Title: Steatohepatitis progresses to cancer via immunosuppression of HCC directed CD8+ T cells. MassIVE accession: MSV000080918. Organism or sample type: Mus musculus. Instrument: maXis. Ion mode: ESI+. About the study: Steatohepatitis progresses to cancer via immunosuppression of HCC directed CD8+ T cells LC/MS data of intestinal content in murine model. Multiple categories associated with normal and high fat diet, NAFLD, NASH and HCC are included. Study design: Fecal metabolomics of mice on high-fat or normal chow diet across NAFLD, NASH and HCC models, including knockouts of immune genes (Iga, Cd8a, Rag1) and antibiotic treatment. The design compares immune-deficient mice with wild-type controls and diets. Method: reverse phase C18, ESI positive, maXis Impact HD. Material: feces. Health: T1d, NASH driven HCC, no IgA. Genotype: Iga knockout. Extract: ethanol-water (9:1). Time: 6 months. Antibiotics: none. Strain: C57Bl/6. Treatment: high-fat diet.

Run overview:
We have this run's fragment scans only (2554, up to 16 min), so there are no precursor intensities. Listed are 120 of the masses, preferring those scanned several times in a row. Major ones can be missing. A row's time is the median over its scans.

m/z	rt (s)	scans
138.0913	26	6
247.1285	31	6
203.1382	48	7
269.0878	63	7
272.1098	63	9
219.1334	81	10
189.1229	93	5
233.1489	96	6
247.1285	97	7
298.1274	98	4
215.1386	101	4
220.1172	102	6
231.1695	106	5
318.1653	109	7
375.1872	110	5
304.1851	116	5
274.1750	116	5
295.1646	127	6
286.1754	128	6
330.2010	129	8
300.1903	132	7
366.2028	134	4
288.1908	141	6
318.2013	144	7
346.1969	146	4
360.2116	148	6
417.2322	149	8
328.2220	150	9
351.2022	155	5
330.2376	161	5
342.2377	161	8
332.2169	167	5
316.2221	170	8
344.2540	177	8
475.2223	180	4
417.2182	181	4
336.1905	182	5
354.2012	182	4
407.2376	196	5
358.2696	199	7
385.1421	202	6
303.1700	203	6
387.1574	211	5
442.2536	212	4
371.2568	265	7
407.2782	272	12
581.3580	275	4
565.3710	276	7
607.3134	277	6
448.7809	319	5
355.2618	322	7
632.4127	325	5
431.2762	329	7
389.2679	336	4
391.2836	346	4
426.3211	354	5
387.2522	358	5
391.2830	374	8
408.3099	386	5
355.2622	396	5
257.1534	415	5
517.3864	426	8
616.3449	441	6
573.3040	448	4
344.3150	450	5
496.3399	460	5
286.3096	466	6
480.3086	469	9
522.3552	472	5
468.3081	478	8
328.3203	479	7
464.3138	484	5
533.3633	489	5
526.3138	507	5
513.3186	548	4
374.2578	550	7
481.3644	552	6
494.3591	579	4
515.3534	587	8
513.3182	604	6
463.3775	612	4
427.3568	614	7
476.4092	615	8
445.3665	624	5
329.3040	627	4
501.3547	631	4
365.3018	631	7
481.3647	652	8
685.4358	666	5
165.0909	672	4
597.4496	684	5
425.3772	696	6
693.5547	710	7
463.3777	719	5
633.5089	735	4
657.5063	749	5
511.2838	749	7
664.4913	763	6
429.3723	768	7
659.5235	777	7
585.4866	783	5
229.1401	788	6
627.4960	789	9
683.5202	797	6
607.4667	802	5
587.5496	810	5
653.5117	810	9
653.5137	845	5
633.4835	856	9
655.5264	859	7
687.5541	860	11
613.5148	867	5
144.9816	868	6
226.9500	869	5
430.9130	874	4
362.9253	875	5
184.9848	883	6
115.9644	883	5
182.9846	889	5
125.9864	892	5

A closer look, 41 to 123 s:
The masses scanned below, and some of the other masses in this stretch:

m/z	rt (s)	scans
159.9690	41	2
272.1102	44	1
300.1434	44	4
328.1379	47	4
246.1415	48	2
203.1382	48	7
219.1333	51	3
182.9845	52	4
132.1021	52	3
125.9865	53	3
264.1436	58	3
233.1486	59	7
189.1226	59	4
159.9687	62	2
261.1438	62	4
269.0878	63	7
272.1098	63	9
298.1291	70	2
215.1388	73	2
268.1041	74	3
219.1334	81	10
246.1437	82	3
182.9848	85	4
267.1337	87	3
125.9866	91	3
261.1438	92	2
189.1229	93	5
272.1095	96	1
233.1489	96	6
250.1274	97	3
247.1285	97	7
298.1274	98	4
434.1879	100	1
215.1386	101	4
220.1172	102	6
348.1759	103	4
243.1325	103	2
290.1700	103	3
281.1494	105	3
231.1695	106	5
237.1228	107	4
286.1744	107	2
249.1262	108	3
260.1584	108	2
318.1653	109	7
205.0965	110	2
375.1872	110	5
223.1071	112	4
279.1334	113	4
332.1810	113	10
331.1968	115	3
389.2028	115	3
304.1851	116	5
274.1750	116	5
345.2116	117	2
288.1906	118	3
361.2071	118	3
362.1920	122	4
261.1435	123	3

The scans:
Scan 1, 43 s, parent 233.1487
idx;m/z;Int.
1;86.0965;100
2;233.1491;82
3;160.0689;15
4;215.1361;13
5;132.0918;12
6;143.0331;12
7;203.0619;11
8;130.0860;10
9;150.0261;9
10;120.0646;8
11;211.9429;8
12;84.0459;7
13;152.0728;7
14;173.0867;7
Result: Likely formula C10H20N2O4 ([M+H]+, ion C10H21N2O4+). (p = 0.72). Class: Carboxylic acids and derivatives.
Candidates for C10H20N2O4 [M+H]+, with the chance of each: 11% Ile-Thr, CCC(C)C(N)C(=O)NC(C(=O)O)C(C)O; 89% none of these
Peak assignments: 86.0965: C5H12N+ loss of C5H9NO4; 120.0646: C4H10NO3+ loss of C6H11NO; 130.0860: C6H12NO2+ loss of C4H9NO2; 233.1491: precursor

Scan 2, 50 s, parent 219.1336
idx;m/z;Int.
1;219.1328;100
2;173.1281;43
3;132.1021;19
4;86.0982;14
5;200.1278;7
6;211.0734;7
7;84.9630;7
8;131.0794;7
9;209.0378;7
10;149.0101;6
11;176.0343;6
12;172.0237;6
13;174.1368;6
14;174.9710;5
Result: Likely formula C9H18N2O4 ([M+H]+, ion C9H19N2O4+).

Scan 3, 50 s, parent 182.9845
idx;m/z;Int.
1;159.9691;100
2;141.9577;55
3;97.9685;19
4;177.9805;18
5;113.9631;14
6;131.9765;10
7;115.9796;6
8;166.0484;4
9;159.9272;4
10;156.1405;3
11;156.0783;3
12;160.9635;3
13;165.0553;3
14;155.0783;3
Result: Likely inorganic or metal-containing ion. (p = 0.80)

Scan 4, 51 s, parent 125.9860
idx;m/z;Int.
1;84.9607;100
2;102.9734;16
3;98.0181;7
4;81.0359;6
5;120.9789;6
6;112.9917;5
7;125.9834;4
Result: Reads as calcium adduct ion (CaC3H4NO2+). (p = 0.65)

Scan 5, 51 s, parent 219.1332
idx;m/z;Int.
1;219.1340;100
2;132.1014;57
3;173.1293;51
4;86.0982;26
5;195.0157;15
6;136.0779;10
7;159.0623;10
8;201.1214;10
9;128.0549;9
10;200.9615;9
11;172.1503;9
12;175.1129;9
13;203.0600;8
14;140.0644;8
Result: Likely formula C9H18N2O4 ([M+H]+, ion C9H19N2O4+).

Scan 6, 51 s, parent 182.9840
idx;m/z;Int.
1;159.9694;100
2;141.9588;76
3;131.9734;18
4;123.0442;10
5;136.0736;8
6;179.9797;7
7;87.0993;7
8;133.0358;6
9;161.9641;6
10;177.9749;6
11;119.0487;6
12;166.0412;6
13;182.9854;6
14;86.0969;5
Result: Likely inorganic or metal-containing ion. (p = 0.80)

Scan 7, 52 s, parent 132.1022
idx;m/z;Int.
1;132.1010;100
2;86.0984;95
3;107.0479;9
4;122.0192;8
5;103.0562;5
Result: Ion formula probably C6H14NO2+.

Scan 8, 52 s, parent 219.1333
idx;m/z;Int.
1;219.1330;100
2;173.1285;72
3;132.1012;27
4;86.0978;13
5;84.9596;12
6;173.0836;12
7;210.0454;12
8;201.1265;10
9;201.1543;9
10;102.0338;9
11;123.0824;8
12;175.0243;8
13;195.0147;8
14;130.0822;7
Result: [M+H]+ of C9H18N2O4; a weak lead is Serylleucine, CC(C)CC(NC(=O)C(N)CO)C(=O)O or something close to it. (p = 0.58). Class: Carboxylic acids and derivatives.
Candidates for C9H18N2O4 [M+H]+, with the chance of each: 32% Serylleucine, CC(C)CC(NC(=O)C(N)CO)C(=O)O; 4% CC(C)CC(NC(=O)C(O)CN)C(=O)O; 64% none of these
Peak assignments: 102.0338: C7H4N+; 132.1012: C6H14NO2+ loss of C3H5NO2; 173.1285: C8H17N2O2+ loss of CH2O2; 219.1330: precursor

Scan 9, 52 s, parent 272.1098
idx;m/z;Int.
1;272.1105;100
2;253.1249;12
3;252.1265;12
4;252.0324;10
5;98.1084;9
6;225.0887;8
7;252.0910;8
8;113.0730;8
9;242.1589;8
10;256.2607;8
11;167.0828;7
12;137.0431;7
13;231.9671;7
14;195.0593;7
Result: Ion formula C10H19NNaO6+; adduct and structure open. Another ion of the same compound would help confirm this.

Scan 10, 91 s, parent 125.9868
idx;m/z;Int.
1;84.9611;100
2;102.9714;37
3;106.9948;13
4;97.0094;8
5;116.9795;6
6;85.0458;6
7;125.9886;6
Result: Likely inorganic or metal-containing ion. (p = 0.80)

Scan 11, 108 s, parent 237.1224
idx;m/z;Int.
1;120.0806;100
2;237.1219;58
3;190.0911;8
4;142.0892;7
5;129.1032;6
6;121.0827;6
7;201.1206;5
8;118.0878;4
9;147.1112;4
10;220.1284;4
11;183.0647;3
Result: Likely formula C12H16N2O3 ([M+H]+, ion C12H17N2O3+). (p = 0.93). Class: Carboxylic acids and derivatives.
Peak assignments: 120.0806: C8H10N+ loss of C4H7NO3; 129.1032: C6H13N2O+ loss of C6H4O2; 237.1219: precursor

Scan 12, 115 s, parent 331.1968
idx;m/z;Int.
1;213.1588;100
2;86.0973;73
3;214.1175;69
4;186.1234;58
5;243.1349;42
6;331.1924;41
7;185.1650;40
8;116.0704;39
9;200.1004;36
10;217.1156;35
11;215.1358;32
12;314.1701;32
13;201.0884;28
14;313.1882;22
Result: Likely formula C14H26N4O5 ([M+H]+, ion C14H27N4O5+). (p = 0.94).
Peak assignments: 86.0973: C5H12N+; 116.0704: C5H10NO2+; 185.1650: C10H21N2O+ loss of C4H6N2O4; 186.1234: C8H16N3O2+ loss of C6H11NO3; 213.1588: C11H21N2O2+ loss of C3H6N2O3; 214.1175: C9H16N3O3+ loss of C5H11NO2; 243.1349: C11H19N2O4+ loss of C3H8N2O; 313.1882: C14H25N4O4+ loss of H2O; 314.1701: C14H24N3O5+ loss of NH3

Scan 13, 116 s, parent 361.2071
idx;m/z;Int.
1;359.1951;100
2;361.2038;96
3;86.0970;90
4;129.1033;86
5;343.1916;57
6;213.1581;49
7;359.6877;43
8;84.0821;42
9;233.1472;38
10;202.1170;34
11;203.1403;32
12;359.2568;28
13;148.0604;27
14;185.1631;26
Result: By mass alone: 86.0970 C5H12N+. Possible markers: 86.0970 (leucine or isoleucine immonium).

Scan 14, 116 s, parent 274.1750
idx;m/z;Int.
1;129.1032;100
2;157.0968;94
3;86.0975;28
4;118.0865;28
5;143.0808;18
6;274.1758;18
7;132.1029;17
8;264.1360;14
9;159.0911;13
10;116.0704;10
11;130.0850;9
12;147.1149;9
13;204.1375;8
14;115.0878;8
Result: Ion formula probably C12H24N3O4+. This scan alone may not settle the call. (p = 0.83).
Candidates for C12H23N3O4 [M+H]+, with the chance of each: 9% Ala-Ala-Leu, CC(C)CC(NC(=O)C(C)NC(=O)C(C)N)C(=O)O; 8% Ala-Ala-Ile, CCC(C)C(NC(=O)C(C)NC(=O)C(C)N)C(=O)O; 83% none of these
Peak assignments: 116.0704: C5H10NO2+ loss of C7H14N2O2; 118.0865: C5H12NO2+ loss of C7H12N2O2; 129.1032: C6H13N2O+ loss of C6H11NO3; 143.0808: C6H11N2O2+ loss of C6H13NO2; 157.0968: C7H13N2O2+ loss of C5H11NO2; 159.0911: C10H11N2+

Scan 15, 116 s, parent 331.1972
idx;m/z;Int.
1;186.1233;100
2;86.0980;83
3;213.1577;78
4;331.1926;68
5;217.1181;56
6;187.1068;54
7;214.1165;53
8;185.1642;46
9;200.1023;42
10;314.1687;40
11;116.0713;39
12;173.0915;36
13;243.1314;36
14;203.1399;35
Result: By mass alone: 173.0915 C7H13N2O3+, 116.0713 C5H10NO2+.

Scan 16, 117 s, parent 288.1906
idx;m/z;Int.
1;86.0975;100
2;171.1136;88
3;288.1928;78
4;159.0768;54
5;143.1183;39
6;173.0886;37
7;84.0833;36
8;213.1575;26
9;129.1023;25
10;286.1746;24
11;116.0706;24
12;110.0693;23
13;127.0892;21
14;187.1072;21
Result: Ion formula probably C13H26N3O4+.

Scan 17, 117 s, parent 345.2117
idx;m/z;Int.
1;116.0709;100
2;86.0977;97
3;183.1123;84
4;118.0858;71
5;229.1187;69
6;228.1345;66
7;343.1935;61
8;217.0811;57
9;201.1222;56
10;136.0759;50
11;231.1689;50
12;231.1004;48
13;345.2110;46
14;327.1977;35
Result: Ion formula probably C15H29N4O5+. (p = 0.63).
Peak assignments: 116.0709: C5H10NO2+; 118.0858: C5H12NO2+; 136.0759: C8H10NO+; 183.1123: C9H15N2O2+ loss of C6H14N2O3; 201.1222: C9H17N2O3+ loss of C6H12N2O2; 217.0811: C8H13N2O5+ loss of C7H16N2; 228.1345: C10H18N3O3+ loss of C5H11NO2; 229.1187: C10H17N2O4+ loss of C5H12N2O; 231.1004: C12H13N3O2+•; 345.2110: precursor

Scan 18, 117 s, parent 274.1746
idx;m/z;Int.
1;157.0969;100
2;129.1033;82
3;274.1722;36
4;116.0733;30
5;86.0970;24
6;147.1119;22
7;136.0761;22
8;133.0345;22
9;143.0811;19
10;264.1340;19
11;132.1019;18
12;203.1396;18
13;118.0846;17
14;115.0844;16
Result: Ion formula probably C12H24N3O4+. This scan alone may not settle the call.

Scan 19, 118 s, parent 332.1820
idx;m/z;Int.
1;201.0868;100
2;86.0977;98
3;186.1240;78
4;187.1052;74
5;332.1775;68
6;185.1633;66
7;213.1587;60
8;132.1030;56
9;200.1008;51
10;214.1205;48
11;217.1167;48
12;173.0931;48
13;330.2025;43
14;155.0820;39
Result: Mass differences fit C6H10O4 to 186.1240.

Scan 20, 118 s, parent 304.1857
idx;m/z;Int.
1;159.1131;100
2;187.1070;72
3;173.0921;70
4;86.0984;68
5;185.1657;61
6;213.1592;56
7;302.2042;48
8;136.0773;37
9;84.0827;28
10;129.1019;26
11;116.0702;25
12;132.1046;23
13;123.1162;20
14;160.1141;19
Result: By mass alone: 173.0921 C7H13N2O3+, 123.1162 C9H15+, 116.0702 C5H10NO2+. Ranked ion formulas (unconfirmed): C13H26N3O5+, score 0.16.

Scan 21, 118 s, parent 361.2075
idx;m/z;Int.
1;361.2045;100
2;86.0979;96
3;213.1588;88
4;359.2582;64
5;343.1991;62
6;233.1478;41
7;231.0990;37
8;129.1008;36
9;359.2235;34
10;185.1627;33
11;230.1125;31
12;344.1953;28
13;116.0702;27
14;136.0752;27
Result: Mass differences fit H2O to 343.1991. By mass alone: 116.0702 C5H10NO2+.

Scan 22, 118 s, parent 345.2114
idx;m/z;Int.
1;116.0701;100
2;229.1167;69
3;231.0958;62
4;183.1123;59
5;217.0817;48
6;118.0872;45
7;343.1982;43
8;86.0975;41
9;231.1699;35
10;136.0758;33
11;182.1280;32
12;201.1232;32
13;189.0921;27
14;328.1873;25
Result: Ion formula probably C15H29N4O5+. (p = 0.63).
Peak assignments: 116.0701: C5H10NO2+; 118.0872: C5H12NO2+; 136.0758: C8H10NO+; 182.1280: C9H16N3O+ loss of C6H13NO4; 183.1123: C9H15N2O2+ loss of C6H14N2O3; 189.0921: C12H13O2+; 201.1232: C9H17N2O3+ loss of C6H12N2O2; 217.0817: C8H13N2O5+ loss of C7H16N2; 231.1699: C11H23N2O3+ loss of C4H6N2O2; 328.1873: C15H26N3O5+ loss of NH3

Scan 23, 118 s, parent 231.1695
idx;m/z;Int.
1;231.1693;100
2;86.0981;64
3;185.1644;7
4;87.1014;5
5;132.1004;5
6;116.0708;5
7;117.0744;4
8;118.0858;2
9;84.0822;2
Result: Ion formula C11H23N2O3+; adduct and structure open. This scan alone may not settle the call.

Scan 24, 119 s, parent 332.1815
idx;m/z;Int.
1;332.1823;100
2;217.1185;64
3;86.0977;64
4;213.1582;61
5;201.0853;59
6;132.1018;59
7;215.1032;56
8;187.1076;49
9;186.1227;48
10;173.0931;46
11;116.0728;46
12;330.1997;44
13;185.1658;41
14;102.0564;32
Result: Ion formula C14H26N3O6+; adduct and structure open. This scan alone may not settle the call.

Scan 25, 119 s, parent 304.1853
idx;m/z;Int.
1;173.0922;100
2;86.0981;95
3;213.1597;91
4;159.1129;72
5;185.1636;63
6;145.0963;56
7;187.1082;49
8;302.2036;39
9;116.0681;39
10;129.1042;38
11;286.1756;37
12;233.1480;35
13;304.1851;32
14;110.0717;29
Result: Likely formula C13H25N3O5 ([M+H]+, ion C13H26N3O5+).

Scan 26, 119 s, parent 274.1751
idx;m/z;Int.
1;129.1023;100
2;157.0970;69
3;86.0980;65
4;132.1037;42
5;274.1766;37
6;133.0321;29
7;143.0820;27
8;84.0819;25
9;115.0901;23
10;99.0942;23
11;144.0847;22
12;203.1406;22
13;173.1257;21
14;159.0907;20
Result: Ion formula C12H24N3O4+; adduct and structure open.

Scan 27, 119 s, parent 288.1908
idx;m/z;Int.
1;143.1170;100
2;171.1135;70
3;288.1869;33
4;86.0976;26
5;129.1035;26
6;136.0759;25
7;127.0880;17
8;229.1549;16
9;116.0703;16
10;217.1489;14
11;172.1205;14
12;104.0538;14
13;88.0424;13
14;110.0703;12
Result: Ion formula probably C13H26N3O4+. This scan alone may not settle the call. (p = 0.79).
Candidates for C13H25N3O4 [M+H]+, with the chance of each: 11% Gly-Ile-Val, CCC(C)C(NC(=O)CN)C(=O)NC(C(=O)O)C(C)C; 3% Gly-Leu-Val, CC(C)CC(NC(=O)CN)C(=O)NC(C(=O)O)C(C)C; 3% Gly-Val-Ile, CCC(C)C(NC(=O)C(NC(=O)CN)C(C)C)C(=O)O; 83% none of these
Peak assignments: 110.0703: C5H8N3+ loss of C8H18O4; 116.0703: C5H10NO2+ loss of C8H16N2O2; 136.0759: C8H10NO+; 143.1170: C7H15N2O+ loss of C6H11NO3; 171.1135: C8H15N2O2+ loss of C5H11NO2; 229.1549: C11H21N2O3+ loss of C2H5NO

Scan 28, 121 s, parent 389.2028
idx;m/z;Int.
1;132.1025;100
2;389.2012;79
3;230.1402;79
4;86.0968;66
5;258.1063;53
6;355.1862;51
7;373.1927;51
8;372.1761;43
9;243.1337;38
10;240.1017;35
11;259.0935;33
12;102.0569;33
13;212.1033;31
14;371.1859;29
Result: Ion formula probably C16H29N4O7+. (p = 0.77).
Candidates for C16H28N4O7 [M+H]+, with the chance of each: 14% Gln-Glu-Ile, CCC(C)C(NC(=O)C(CCC(=O)O)NC(=O)C(N)CCC(N)=O)C(=O)O; 5% Glu-Gln-Ile, CCC(C)C(NC(=O)C(CCC(N)=O)NC(=O)C(N)CCC(=O)O)C(=O)O; 81% none of these
Peak assignments: 86.0968: C5H12N+; 132.1025: C6H14NO2+; 212.1033: C9H14N3O3+ loss of C7H15NO4; 230.1402: C14H18N2O+•; 240.1017: C15H14NO2+; 243.1337: C11H19N2O4+ loss of C5H10N2O3; 259.0935: C10H15N2O6+ loss of C6H14N2O; 372.1761: C16H26N3O7+ loss of NH3; 389.2012: precursor

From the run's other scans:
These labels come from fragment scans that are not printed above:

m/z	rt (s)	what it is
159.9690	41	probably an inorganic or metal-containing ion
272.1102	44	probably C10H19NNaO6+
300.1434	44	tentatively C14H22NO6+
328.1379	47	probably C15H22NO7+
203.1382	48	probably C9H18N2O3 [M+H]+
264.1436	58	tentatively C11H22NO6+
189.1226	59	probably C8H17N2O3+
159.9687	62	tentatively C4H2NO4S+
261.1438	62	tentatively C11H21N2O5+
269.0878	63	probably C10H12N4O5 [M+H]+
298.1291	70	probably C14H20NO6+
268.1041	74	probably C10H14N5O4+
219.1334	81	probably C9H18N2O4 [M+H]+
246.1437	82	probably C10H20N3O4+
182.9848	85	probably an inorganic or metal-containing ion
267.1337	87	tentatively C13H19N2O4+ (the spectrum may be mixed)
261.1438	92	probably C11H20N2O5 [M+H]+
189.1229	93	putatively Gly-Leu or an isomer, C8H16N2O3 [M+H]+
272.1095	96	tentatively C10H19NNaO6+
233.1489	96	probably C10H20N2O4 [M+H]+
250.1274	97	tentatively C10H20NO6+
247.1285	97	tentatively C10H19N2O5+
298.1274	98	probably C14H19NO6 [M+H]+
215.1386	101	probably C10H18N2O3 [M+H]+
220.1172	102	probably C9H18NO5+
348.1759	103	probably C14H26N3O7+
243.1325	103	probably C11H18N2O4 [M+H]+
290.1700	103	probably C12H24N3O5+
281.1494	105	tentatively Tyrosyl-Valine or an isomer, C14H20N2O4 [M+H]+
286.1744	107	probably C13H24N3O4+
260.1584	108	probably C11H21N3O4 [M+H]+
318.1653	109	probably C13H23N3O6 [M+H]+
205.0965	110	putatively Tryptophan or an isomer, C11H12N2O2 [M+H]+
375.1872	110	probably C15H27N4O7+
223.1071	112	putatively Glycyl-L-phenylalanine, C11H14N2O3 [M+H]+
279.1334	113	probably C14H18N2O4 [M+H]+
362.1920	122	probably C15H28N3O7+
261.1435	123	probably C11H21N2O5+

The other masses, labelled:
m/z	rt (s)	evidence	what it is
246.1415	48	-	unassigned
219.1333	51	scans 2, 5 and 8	tentatively Serylleucine or an isomer, C9H18N2O4 [M+H]+
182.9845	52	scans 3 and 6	probably an inorganic or metal-containing ion
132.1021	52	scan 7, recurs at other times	tentatively C6H14NO2+ (perhaps background, or a peak's tail)
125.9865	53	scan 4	probably a calcium adduct ion
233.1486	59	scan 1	probably C10H20N2O4 [M+H]+
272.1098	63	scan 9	probably C10H19NNaO6+
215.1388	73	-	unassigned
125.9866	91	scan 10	probably an inorganic or metal-containing ion
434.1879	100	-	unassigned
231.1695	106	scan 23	probably C11H23N2O3+
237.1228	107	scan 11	probably C12H16N2O3 [M+H]+
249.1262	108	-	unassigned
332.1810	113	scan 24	probably C14H26N3O6+
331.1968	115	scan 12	probably C14H26N4O5 [M+H]+
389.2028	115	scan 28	tentatively C16H29N4O7+
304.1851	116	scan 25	probably C13H25N3O5 [M+H]+
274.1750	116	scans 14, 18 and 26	tentatively C12H24N3O4+
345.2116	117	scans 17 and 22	tentatively C15H29N4O5+
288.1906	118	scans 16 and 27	tentatively C13H26N3O4+
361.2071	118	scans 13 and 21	unassigned